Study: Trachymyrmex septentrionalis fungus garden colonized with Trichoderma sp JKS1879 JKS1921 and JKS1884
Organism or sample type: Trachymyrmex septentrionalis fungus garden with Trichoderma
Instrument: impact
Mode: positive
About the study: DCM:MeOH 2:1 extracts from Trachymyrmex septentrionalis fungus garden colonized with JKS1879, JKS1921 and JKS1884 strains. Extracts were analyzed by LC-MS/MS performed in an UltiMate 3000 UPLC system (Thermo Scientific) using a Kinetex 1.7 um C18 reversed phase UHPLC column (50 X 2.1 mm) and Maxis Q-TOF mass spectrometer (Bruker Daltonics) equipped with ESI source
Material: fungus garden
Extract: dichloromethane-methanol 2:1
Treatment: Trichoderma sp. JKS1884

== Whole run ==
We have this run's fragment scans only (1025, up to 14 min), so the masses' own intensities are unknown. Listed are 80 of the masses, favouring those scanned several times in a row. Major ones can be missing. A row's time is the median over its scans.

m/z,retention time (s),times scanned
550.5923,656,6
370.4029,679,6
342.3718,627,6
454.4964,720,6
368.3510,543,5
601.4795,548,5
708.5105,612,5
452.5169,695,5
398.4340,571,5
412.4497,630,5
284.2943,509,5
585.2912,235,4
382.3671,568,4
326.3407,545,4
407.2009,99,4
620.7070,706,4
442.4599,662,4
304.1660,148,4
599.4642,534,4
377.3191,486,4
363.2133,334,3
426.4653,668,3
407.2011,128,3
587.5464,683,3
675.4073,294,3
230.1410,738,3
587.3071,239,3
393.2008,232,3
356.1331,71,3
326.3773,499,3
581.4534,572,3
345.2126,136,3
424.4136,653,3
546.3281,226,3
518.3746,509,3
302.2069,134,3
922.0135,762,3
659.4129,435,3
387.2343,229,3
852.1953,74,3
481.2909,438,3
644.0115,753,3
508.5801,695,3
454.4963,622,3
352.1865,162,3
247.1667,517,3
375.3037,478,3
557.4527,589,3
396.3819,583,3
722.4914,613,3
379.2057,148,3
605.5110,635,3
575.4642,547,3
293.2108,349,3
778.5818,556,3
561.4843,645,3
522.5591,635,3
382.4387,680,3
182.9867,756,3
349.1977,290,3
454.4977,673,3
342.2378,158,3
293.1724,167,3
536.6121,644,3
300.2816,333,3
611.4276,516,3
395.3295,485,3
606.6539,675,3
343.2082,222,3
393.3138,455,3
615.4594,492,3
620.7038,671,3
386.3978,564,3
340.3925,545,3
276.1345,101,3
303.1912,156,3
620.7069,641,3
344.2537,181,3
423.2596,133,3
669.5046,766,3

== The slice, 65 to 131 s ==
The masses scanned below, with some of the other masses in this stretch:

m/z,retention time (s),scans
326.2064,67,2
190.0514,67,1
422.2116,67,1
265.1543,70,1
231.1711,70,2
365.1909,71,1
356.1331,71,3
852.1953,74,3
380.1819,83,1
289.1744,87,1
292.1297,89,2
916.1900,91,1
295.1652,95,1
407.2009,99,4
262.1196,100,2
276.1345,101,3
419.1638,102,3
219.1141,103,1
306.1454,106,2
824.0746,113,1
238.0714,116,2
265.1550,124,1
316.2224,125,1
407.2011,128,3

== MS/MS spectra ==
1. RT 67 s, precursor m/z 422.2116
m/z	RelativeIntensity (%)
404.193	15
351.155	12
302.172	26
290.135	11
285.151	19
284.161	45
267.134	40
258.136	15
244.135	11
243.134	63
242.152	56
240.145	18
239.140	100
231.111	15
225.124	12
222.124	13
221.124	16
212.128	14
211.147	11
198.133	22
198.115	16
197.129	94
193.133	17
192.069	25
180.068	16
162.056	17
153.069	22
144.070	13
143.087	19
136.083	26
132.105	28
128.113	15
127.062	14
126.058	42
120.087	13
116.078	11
Mass differences fit C6H12O6 to 242.152. By mass alone: 143.087 C11H11+.

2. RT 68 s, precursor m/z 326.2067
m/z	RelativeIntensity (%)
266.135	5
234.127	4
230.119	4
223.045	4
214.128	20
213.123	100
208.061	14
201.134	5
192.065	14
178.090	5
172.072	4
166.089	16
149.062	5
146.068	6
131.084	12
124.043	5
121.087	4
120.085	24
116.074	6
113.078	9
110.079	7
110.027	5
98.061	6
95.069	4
Tentative composition C16H28N3O4+.

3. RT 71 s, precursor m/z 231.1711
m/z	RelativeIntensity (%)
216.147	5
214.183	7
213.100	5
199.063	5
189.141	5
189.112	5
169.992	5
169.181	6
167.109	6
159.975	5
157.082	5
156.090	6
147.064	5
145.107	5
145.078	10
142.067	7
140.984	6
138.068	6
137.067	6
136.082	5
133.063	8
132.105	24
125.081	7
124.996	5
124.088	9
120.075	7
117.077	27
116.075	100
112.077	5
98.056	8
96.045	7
By mass alone: 112.077 C6H10NO+.

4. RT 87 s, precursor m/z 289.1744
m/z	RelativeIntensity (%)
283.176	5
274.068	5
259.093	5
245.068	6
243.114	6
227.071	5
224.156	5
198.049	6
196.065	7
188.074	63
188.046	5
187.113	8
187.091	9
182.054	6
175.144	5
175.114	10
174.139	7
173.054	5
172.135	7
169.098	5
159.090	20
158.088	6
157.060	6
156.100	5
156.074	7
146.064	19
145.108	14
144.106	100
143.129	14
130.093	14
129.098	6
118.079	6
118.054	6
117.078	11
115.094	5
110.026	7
Tentative composition C13H25N2O5+. This scan alone may not settle the call. Much of the strong signal is not assigned to this ion.

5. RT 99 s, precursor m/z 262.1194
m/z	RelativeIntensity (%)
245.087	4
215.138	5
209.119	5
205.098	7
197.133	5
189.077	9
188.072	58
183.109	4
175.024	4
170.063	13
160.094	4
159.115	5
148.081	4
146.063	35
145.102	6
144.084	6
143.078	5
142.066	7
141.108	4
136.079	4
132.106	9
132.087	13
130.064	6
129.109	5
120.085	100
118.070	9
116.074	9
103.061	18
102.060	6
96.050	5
Composition C13H16N3O3+; not identified further. This scan alone may not settle the call. Much of the strong signal is not assigned to this ion.

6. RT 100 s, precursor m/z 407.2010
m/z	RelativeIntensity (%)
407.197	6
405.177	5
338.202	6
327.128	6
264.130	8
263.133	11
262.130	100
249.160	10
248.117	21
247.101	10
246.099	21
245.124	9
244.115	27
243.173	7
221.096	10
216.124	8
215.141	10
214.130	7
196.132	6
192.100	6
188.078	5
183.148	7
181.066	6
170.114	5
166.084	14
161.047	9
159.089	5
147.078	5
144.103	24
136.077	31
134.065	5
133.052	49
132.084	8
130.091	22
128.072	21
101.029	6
By mass alone: 144.103 C7H14NO2+, 136.077 C8H10NO+, 128.072 C6H10NO2+.

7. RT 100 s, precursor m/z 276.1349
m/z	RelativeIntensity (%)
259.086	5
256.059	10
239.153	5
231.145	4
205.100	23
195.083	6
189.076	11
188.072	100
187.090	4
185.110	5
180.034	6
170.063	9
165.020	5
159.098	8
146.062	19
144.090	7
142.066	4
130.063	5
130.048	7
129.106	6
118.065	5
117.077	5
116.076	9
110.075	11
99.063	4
C14H18N3O3+; most likely C14H17N3O3 as [M+H]+. No structure assigned.
Structure candidates for C14H17N3O3 [M+H]+, most likely first: Alanyl-tryptophan, CC(N)C(=O)NC(Cc1c[nH]c2ccccc12)C(=O)O (0.39); none of these (0.61)

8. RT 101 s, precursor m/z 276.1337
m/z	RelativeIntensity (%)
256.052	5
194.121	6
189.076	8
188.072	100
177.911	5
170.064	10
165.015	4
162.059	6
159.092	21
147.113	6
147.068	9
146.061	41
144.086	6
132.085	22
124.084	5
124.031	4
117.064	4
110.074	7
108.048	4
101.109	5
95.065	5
C14H18N3O3+; most likely C14H17N3O3 as [M+H]+. No structure assigned. Class: Carboxylic acids and derivatives.
Structure candidates for C14H17N3O3 [M+H]+, most likely first: Alanyl-tryptophan, CC(N)C(=O)NC(Cc1c[nH]c2ccccc12)C(=O)O (0.38); 2-(ethylcarbamoylamino)-3-(1H-indol-3-yl)propanoic acid, CCNC(=O)NC(Cc1c[nH]c2ccccc12)C(=O)O (0.04); 2-(3-aminopropanoylamino)-3-(1H-indol-3-yl)propanoic acid, NCCC(=O)NC(Cc1c[nH]c2ccccc12)C(=O)O (in silico) (0.03); none of these (0.55)

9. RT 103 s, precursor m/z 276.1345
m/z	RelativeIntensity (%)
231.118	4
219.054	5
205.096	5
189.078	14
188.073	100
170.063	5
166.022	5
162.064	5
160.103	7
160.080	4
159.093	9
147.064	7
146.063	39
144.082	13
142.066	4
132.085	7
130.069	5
C14H18N3O3+; most likely C14H17N3O3 as [M+H]+. No structure assigned. This scan alone may not settle the call.
Structure candidates for C14H17N3O3 [M+H]+, most likely first: Alanyl-tryptophan, CC(N)C(=O)NC(Cc1c[nH]c2ccccc12)C(=O)O (0.27); 2-(ethylcarbamoylamino)-3-(1H-indol-3-yl)propanoic acid, CCNC(=O)NC(Cc1c[nH]c2ccccc12)C(=O)O (0.03); none of these (0.70)

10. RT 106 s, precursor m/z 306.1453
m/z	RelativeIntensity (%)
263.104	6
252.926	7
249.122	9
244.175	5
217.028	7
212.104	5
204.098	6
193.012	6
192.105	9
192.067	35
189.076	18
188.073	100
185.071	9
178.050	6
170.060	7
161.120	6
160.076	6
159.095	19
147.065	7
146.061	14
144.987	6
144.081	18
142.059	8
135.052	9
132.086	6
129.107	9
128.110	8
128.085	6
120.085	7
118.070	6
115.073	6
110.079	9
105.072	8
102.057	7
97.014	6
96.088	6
Ranked ion formulas (unconfirmed): C13H25NO5P+, score 0.32.

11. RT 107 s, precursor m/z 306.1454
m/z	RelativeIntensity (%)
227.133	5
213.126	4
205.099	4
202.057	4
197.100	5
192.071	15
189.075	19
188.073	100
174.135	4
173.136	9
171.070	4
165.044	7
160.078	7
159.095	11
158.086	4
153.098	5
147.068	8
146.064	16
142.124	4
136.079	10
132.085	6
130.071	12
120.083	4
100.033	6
Ranked ion formulas (unconfirmed): C13H25NO5P+, score 0.23.

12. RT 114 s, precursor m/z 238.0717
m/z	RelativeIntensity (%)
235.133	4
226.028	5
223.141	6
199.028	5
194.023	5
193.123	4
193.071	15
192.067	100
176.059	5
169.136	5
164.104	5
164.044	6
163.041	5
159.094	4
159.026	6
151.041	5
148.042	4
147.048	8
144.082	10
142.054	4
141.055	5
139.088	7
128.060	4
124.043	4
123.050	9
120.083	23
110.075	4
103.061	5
Tentative composition C11H12NO5+.

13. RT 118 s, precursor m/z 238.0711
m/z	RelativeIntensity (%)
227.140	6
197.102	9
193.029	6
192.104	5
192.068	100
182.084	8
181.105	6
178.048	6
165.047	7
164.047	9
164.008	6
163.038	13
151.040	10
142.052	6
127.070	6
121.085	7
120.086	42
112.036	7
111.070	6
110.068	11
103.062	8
C11H12NO5+; most likely C11H11NO5 as [M+H]+. No structure assigned.

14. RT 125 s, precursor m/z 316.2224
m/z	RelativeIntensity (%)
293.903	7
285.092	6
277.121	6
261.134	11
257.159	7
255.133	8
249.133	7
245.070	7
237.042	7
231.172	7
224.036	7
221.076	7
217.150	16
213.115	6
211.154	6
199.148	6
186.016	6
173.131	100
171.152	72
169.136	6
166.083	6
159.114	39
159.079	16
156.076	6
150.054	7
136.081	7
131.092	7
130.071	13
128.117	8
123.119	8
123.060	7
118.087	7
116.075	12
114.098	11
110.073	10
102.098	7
Tentative composition C15H30N3O4+.
Structure candidates for C15H29N3O4 [M+H]+, most likely first: CC(C)C(N)C(=O)NC(C(=O)NC(C(=O)O)C(C)C)C(C)C (0.29); none of these (0.71)

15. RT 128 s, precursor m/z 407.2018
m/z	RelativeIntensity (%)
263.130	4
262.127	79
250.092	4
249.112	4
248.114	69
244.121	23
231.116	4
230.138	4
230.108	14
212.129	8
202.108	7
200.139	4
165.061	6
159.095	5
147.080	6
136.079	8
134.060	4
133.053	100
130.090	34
Tentative composition C17H31N2O9+. This scan alone may not settle the call.

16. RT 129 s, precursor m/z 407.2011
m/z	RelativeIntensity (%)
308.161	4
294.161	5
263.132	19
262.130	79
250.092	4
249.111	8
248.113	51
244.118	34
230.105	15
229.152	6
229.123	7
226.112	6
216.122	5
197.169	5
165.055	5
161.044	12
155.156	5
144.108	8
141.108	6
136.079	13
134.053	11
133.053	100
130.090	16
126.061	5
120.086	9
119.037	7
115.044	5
Tentative composition C17H31N2O9+. This scan alone may not settle the call.

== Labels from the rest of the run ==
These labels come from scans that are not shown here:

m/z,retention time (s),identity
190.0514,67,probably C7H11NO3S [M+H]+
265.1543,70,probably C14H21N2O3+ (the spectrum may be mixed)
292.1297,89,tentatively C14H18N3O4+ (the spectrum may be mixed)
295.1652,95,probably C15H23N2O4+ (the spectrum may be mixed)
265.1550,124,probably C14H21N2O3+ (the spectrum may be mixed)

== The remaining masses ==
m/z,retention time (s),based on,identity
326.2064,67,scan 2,tentatively C16H28N3O4+
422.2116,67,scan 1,unlabelled
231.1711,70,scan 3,unlabelled
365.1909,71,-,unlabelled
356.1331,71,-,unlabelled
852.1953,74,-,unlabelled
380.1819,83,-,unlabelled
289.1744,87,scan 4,tentatively C13H25N2O5+ (the spectrum may be mixed)
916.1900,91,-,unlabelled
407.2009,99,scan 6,unlabelled
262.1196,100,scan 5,probably C13H16N3O3+ (the spectrum may be mixed)
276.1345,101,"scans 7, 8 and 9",probably C14H17N3O3 [M+H]+
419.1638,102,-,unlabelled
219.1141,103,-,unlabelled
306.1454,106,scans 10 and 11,unlabelled
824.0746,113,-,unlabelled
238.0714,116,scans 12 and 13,probably C11H11NO5 [M+H]+
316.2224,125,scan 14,tentatively C15H30N3O4+
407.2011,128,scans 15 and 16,tentatively C17H31N2O9+